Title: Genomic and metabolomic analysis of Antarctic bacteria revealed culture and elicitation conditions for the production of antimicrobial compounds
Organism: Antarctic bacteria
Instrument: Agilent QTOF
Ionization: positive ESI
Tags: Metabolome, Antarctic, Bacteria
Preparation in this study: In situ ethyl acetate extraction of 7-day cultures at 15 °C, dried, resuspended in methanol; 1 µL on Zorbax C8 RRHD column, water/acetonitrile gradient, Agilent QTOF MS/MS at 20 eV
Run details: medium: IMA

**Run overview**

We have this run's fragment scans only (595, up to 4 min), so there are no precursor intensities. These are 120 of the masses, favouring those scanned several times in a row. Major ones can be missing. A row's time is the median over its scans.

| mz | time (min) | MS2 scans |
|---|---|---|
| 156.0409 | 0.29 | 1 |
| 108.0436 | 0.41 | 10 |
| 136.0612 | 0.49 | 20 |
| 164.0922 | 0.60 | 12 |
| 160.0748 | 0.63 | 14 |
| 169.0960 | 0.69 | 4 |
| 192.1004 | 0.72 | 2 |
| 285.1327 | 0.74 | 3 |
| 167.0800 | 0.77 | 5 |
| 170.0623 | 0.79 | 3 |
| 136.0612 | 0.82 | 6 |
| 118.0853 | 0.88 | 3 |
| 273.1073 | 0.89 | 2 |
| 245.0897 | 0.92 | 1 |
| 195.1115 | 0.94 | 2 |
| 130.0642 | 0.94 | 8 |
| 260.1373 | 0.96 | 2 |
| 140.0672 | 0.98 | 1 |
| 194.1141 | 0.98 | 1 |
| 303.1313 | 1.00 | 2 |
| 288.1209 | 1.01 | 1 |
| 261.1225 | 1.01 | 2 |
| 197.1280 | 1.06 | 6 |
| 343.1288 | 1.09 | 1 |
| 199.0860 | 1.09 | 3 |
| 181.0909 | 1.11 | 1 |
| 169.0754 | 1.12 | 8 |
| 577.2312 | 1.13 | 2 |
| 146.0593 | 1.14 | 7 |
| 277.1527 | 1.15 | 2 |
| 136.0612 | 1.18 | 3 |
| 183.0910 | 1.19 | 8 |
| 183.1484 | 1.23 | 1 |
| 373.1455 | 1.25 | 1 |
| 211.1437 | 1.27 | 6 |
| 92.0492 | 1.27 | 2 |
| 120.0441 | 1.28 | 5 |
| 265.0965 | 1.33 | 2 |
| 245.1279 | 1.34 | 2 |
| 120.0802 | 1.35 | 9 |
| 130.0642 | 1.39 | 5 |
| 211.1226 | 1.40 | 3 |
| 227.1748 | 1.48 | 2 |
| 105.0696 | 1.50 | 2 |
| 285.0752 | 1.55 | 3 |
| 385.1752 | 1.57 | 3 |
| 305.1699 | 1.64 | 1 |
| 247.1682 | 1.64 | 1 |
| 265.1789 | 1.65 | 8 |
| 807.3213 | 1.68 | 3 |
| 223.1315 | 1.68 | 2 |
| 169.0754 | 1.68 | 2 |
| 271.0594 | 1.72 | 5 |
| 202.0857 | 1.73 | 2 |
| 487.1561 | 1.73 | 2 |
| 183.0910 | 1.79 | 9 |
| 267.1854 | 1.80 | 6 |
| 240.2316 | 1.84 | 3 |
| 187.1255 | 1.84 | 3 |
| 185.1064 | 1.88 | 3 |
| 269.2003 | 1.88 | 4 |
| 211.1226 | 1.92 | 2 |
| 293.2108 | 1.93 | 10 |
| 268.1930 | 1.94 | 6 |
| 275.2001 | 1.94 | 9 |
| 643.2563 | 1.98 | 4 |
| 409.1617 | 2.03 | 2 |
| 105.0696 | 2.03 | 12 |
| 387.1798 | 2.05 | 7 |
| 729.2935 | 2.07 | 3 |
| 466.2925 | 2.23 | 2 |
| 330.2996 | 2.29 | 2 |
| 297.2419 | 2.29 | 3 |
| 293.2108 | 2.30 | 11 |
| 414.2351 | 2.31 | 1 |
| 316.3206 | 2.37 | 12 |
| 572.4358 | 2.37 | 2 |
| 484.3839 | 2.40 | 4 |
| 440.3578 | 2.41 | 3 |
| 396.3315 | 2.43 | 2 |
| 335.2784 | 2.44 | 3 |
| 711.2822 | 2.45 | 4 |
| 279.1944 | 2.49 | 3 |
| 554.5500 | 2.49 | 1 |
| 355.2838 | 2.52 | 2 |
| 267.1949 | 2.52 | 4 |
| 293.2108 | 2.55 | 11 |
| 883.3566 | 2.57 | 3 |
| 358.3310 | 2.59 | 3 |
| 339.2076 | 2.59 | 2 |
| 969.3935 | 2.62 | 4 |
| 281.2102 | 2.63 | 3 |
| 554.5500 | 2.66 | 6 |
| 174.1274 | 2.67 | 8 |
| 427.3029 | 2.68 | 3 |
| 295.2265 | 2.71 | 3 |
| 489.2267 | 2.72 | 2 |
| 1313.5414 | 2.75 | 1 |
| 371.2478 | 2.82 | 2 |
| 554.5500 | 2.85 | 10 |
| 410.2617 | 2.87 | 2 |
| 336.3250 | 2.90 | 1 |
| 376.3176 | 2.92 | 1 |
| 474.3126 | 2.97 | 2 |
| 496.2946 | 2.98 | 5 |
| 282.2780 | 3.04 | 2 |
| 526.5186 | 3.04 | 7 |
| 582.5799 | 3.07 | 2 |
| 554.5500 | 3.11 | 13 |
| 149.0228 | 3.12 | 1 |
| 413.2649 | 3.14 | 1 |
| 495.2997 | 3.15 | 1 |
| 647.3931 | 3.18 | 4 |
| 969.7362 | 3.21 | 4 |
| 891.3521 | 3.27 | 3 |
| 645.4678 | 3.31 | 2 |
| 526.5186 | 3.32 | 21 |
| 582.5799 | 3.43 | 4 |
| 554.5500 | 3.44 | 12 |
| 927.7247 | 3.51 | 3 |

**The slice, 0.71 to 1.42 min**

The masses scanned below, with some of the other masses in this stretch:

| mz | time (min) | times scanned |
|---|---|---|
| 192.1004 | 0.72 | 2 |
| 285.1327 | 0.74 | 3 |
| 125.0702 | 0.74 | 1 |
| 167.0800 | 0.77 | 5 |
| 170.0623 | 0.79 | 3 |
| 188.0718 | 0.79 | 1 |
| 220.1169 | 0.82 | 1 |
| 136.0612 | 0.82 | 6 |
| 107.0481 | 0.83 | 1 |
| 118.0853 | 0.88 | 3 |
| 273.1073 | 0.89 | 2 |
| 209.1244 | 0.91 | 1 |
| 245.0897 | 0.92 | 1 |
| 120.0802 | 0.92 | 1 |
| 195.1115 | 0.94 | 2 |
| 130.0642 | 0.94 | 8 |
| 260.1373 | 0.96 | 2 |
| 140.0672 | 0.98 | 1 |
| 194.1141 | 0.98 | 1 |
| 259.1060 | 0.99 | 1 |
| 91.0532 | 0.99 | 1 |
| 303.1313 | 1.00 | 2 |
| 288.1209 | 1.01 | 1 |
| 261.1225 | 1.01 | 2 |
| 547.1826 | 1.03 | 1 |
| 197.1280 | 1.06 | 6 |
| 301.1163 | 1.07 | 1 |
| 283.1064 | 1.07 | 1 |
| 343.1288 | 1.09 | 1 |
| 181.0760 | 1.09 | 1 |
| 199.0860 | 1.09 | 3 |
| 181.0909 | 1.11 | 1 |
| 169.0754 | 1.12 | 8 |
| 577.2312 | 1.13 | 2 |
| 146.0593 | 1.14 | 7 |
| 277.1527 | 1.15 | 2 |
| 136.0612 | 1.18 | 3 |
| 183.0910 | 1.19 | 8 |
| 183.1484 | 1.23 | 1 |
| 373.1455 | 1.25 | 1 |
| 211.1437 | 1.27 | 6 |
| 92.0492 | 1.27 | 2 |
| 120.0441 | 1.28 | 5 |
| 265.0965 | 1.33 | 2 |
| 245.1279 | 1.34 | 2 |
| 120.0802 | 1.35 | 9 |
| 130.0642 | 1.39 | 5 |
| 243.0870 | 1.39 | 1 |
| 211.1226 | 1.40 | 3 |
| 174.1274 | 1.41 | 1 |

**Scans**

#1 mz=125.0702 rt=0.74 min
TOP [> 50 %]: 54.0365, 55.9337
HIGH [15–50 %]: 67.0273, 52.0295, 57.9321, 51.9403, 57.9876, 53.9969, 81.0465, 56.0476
Ion formula probably C6H9N2O+. A better scan would help confirm this. Some main peaks are unassigned, so the spectrum may be mixed.

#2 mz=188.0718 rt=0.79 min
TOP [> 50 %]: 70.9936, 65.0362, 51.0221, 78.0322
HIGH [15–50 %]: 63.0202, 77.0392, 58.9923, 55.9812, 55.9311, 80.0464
The ion is C11H10NO2+. A better scan would help confirm this. Some main peaks are unassigned, so the spectrum may be mixed.

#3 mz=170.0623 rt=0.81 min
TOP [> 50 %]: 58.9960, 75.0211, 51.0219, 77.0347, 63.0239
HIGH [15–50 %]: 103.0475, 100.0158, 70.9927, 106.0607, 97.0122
The ion is C8H12NOS+. A better scan would help confirm this. (p = 0.93).
Peak formulas, by exact mass:
  m/z 63.0239 C5H3+
  m/z 58.9960 C2H3S+
  m/z 51.0219 C4H3+

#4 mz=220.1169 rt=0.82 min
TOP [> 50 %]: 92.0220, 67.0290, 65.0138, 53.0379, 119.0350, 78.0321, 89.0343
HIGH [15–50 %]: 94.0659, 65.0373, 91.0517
Low-mass fragments fit 94.0659 C6H8N+, 67.0290 C3H3N2+.

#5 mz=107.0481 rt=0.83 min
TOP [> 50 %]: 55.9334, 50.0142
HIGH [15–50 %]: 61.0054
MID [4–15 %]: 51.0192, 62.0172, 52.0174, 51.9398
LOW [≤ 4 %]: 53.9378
The ion is C7H7O+. A better scan would help confirm this. Some main peaks are unassigned, so the spectrum may be mixed.

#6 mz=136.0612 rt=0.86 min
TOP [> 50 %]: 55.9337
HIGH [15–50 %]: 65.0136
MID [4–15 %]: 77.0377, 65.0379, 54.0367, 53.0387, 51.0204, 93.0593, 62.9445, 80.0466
Ion formula probably C5H6N5+. Some main peaks are unassigned, so the spectrum may be mixed.

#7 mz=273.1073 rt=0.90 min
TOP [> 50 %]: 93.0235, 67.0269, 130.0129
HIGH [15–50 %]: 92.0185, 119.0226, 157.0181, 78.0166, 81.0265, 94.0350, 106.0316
No annotation.

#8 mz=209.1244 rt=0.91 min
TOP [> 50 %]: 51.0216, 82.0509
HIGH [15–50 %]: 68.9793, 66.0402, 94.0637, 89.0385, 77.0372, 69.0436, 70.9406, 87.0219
Low-mass fragments fit 69.0436 C3H5N2+.

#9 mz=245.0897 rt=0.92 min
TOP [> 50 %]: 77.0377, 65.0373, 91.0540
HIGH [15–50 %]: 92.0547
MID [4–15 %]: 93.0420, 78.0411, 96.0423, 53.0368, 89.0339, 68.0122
Low-mass fragments fit 68.0122 C3H2NO+. Ranked ion formulas (unconfirmed): C13H13N2O3+, score 0.31.

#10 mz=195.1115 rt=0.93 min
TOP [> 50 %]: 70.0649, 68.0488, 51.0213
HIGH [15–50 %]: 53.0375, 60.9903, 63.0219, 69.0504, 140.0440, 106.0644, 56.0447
Ion formula probably C10H15N2O2+. (p = 0.61).
Peak formulas, by exact mass:
  m/z 106.0644 C7H8N+ loss of C3H7NO2
  m/z 70.0649 C4H8N+
  m/z 68.0488 C4H6N+
  m/z 63.0219 C5H3+
  m/z 53.0375 C4H5+
  m/z 51.0213 C4H3+

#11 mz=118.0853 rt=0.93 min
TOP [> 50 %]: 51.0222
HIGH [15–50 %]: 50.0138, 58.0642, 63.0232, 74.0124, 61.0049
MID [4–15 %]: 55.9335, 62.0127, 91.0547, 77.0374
The ion is C5H12NO2+. A better scan would help confirm this. (p = 0.90).
Peak formulas, by exact mass:
  m/z 58.0642 C3H8N+ loss of C2H4O2
  m/z 51.0222 C4H3+

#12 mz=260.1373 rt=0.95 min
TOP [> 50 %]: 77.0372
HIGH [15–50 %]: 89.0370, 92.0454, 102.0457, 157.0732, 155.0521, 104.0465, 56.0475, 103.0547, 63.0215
Low-mass fragments fit 103.0547 C8H7+. Ranked ion formulas (unconfirmed): C14H18N3O2+, score 0.27.

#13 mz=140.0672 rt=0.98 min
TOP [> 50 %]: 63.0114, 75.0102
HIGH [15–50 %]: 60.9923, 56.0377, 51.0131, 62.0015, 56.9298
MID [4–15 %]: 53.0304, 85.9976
Ion formula probably C5H11NNaO2+. Another ion of the same compound would help confirm this.

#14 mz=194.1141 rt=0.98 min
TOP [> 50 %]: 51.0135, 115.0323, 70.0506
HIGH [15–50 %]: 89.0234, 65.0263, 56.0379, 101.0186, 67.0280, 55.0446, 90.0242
Not annotated.

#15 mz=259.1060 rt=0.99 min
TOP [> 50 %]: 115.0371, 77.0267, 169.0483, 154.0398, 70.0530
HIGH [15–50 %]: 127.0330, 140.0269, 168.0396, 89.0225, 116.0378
Likely formula C14H14N2O3 ([M+H]+, ion C14H15N2O3+). A better scan would help confirm this. (p = 0.78).
Peak formulas, by exact mass:
  m/z 115.0371 C5H7O3+
  m/z 89.0225 C3H5O3+

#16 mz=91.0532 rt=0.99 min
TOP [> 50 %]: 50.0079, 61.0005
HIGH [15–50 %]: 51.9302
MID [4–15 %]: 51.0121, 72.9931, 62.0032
Ion formula probably C7H7+. A better scan would help confirm this. Some main peaks are unassigned, so the spectrum may be mixed.

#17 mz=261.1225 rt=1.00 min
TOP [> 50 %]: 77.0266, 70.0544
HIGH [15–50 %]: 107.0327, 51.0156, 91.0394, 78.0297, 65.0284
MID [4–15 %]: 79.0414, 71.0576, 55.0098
The ion is C14H17N2O3+. A better scan would help confirm this. Some main peaks are unassigned, so the spectrum may be mixed.

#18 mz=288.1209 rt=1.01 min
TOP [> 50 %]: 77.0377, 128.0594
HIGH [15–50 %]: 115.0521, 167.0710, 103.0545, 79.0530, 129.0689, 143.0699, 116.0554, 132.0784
Ion formula probably C16H18NO4+. (p = 0.64).
Peak formulas, by exact mass:
  m/z 167.0710 C9H11O3+
  m/z 143.0699 C7H11O3+
  m/z 129.0689 C10H9+
  m/z 103.0545 C8H7+
  m/z 79.0530 C6H7+
  m/z 77.0377 C6H5+
Candidates for C16H17NO4 [M+H]+, with the chance of each:
  COC(=O)c1cc(C(=O)OC)cc(-n2c(C)ccc2C)c1 0.21
  none of these 0.79

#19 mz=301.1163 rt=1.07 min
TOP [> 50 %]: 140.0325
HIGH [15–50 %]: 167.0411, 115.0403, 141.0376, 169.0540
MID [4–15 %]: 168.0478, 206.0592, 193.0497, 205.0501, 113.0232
Likely formula C16H16N2O4 ([M+H]+, ion C16H17N2O4+). A better scan would help confirm this. (p = 0.93).
Peak formulas, by exact mass:
  m/z 206.0592 C14H8NO+
  m/z 205.0501 C11H9O4+ loss of C5H8N2
  m/z 193.0497 C10H9O4+
  m/z 140.0325 C6H6NO3+
  m/z 113.0232 C5H5O3+
Candidates for C16H16N2O4 [M+H]+, with the chance of each:
  3,4,5-trihydroxy-1-(9H-pyrido[3,4-b]indol-1-yl)pentan-1-one, O=C(CC(O)C(O)CO)c1nccc2c1[nH]c1ccccc12 0.42
  none of these 0.58

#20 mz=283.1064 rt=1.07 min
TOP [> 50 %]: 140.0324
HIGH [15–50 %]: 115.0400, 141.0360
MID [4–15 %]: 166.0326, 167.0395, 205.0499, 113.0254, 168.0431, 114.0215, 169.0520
Elutes with scan 19, and the two masses fit one molecule, C16H16N2O4, as [M+H]+ there and [M+H-H2O]+ here. So this ion is probably C16H15N2O3+.
Peak formulas, by exact mass:
  m/z 168.0431 C11H6NO+
  m/z 140.0324 C6H6NO3+
  m/z 115.0400 C5H7O3+

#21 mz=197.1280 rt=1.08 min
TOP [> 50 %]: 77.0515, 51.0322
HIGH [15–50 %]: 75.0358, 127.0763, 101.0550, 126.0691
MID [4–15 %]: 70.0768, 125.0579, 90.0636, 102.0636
Ion formula probably C10H17N2O2+. A better scan would help confirm this. Some main peaks are unassigned, so the spectrum may be mixed.

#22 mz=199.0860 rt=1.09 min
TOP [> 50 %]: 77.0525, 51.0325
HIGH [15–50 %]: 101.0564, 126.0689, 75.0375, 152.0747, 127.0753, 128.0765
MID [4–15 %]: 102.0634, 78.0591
The ion is C12H11N2O+. A better scan would help confirm this. Some main peaks are unassigned, so the spectrum may be mixed.

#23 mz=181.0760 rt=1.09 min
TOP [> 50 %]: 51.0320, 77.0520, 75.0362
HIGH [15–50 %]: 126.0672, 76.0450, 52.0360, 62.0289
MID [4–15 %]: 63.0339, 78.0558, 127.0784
The ion is C12H9N2+. A better scan would help confirm this. Some main peaks are unassigned, so the spectrum may be mixed.

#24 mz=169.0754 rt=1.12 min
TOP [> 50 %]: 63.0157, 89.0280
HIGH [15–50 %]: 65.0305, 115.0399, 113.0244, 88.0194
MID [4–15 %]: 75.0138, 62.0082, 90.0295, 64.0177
The ion is C11H9N2+. A better scan would help confirm this. Some main peaks are unassigned, so the spectrum may be mixed.

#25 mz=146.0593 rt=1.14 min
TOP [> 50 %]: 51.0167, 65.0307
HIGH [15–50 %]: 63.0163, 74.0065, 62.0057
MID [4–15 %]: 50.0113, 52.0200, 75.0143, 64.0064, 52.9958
The ion is C9H8NO+. Some main peaks are unassigned, so the spectrum may be mixed.

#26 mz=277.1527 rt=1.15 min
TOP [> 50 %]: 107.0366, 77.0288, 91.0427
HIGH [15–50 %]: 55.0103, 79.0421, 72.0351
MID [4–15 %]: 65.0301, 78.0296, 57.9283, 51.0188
The ion is C15H21N2O3+. A better scan would help confirm this. Some main peaks are unassigned, so the spectrum may be mixed.

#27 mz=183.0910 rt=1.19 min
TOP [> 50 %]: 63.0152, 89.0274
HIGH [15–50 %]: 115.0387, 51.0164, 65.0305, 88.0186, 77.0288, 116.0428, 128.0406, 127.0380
The ion is C12H11N2+. A better scan would help confirm this. Some main peaks are unassigned, so the spectrum may be mixed.

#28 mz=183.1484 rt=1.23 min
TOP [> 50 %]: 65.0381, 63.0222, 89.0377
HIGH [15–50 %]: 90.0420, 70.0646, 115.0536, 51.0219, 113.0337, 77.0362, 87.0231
Likely formula C10H18N2O ([M+H]+, ion C10H19N2O+). A better scan would help confirm this. (p = 0.75).
Peak formulas, by exact mass:
  m/z 89.0377 C7H5+
  m/z 70.0646 C4H8N+
  m/z 65.0381 C5H5+
  m/z 63.0222 C5H3+
  m/z 51.0219 C4H3+

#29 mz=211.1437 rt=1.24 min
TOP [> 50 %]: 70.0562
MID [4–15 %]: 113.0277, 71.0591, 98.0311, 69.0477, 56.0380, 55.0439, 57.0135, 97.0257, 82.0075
Ion formula probably C11H19N2O2+. A better scan would help confirm this. Some main peaks are unassigned, so the spectrum may be mixed.

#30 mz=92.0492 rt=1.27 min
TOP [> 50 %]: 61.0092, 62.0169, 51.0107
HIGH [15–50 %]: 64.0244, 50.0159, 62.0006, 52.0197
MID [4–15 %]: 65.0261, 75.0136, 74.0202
Ion formula probably C6H6N+. A better scan would help confirm this. Some main peaks are unassigned, so the spectrum may be mixed.

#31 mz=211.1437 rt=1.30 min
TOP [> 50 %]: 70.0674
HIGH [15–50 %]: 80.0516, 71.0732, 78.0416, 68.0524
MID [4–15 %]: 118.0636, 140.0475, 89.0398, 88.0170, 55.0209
Ion formula probably C11H19N2O2+. Some main peaks are unassigned, so the spectrum may be mixed.

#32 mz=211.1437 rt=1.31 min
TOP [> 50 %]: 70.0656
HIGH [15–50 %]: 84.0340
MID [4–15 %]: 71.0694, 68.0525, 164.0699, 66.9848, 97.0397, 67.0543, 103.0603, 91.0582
Likely formula C11H18N2O2 ([M+H]+, ion C11H19N2O2+). (p = 0.88).
Peak formulas, by exact mass:
  m/z 97.0397 C4H5N2O+
  m/z 70.0656 C4H8N+
  m/z 67.0543 C5H7+
Candidates for C11H18N2O2 [M+H]+, with the chance of each:
  Cyclo(proline-leucine), CC(C)CC1NC(=O)C2CCCN2C1=O 0.26
  none of these 0.74

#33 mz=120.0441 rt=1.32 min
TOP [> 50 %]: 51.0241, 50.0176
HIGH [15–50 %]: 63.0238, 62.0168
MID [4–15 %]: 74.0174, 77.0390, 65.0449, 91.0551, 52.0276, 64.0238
The ion is C7H6NO+. A better scan would help confirm this. (p = 0.97).
Peak formulas, by exact mass:
  m/z 77.0390 C6H5+ loss of HNCO
  m/z 63.0238 C5H3+ loss of C2H3NO
  m/z 51.0241 C4H3+ loss of C3H3NO

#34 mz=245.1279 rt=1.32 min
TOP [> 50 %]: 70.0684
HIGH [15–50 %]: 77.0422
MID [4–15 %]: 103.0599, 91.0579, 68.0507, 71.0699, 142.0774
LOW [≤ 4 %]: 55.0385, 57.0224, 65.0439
Likely formula C14H16N2O2 ([M+H]+, ion C14H17N2O2+). Some main peaks are unassigned, so the spectrum may be mixed.

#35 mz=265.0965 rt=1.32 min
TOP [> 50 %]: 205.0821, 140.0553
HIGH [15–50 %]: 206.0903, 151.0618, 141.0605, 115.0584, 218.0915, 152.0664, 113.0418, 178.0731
The ion is C16H13N2O2+. A better scan would help confirm this. Some main peaks are unassigned, so the spectrum may be mixed.

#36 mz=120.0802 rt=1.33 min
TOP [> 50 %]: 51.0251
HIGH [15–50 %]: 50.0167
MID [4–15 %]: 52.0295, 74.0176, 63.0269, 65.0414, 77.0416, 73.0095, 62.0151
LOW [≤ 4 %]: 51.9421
The ion is C8H10N+. A better scan would help confirm this. Some main peaks are unassigned, so the spectrum may be mixed.

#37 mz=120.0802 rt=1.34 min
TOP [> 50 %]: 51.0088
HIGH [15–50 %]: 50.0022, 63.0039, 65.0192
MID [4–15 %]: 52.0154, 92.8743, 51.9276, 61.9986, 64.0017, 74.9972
Ion formula probably C8H10N+. A better scan would help confirm this. (p = 0.75).
Peak formulas, by exact mass:
  m/z 50.0022 C3N+ loss of C5H10

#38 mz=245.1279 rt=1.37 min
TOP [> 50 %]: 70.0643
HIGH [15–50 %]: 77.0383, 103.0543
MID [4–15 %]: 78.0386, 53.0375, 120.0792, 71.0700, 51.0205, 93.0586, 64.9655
[M+H]+ of C14H16N2O2; a weak lead is cyclo(L-Phe-D-Pro), O=C1NC(Cc2ccccc2)C(=O)N2CCCC12 or something close to it. (p = 0.69).
Peak formulas, by exact mass:
  m/z 120.0792 C8H10N+
  m/z 103.0543 C8H7+
  m/z 77.0383 C6H5+
  m/z 70.0643 C4H8N+
  m/z 53.0375 C4H5+

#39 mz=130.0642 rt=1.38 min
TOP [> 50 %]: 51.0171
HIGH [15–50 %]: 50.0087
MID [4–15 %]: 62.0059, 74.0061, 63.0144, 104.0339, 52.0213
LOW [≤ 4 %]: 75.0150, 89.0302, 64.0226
Ion formula probably C9H8N+. Some main peaks are unassigned, so the spectrum may be mixed.

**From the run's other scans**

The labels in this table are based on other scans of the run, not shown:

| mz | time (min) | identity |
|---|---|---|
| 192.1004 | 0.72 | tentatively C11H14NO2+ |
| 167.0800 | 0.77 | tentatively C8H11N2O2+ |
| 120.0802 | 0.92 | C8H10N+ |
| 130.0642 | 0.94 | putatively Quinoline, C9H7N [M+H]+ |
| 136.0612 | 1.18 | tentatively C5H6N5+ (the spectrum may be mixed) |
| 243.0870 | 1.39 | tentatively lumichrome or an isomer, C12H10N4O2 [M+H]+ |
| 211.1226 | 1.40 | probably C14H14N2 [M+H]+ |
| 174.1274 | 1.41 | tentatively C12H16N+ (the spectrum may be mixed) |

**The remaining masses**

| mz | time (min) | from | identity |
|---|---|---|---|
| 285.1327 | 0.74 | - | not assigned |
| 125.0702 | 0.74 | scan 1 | tentatively C6H9N2O+ (the spectrum may be mixed) |
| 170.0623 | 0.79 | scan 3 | probably C8H12NOS+ |
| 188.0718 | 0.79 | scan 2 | probably C11H10NO2+ (the spectrum may be mixed) |
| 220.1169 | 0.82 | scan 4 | not assigned |
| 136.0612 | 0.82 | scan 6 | tentatively C5H6N5+ (the spectrum may be mixed) |
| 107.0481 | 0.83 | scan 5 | probably C7H7O+ (the spectrum may be mixed) |
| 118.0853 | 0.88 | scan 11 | probably C5H12NO2+ |
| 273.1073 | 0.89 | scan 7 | not assigned |
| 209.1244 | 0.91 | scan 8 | not assigned |
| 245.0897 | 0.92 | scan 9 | not assigned |
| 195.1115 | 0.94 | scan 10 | tentatively C10H15N2O2+ |
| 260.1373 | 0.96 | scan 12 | not assigned |
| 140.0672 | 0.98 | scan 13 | tentatively C5H11NNaO2+ |
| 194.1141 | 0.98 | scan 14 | not assigned |
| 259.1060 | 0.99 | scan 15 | probably C14H14N2O3 [M+H]+ |
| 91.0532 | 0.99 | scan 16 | tentatively C7H7+ (the spectrum may be mixed) |
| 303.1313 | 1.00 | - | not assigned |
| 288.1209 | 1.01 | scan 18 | tentatively C16H18NO4+ |
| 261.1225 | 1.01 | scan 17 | probably C14H17N2O3+ (the spectrum may be mixed) |
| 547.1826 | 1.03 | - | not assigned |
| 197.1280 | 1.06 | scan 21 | tentatively C10H17N2O2+ (the spectrum may be mixed) |
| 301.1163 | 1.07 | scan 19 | probably C16H16N2O4 [M+H]+ |
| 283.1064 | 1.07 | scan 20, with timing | probably [M+H-H2O]+ of the molecule that gives 301.1163 (C16H16N2O4) |
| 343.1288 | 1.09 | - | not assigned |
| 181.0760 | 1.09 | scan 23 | probably C12H9N2+ (the spectrum may be mixed) |
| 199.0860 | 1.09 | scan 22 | probably C12H11N2O+ (the spectrum may be mixed) |
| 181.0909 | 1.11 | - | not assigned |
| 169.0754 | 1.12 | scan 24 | probably C11H9N2+ (the spectrum may be mixed) |
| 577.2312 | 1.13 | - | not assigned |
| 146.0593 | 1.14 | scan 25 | probably C9H8NO+ (the spectrum may be mixed) |
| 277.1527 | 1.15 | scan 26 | probably C15H21N2O3+ (the spectrum may be mixed) |
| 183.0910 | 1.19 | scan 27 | probably C12H11N2+ (the spectrum may be mixed) |
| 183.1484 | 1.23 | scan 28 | probably C10H18N2O [M+H]+ |
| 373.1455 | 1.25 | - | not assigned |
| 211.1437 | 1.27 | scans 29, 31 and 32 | probably C11H18N2O2 [M+H]+ |
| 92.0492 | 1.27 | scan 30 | tentatively C6H6N+ (the spectrum may be mixed) |
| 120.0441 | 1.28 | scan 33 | probably C7H6NO+ |
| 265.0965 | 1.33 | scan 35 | probably C16H13N2O2+ (the spectrum may be mixed) |
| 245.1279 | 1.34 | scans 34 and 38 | tentatively cyclo(L-Phe-D-Pro) or an isomer, C14H16N2O2 [M+H]+ |
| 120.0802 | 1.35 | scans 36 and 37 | probably C8H10N+ (the spectrum may be mixed) |
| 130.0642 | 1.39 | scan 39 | tentatively C9H8N+ (the spectrum may be mixed) |

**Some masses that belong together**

- At 1.07 min, 2 masses probably come from one molecule, C16H16N2O4: 301.1163 [M+H]+ and 283.1064 [M+H-H2O]+.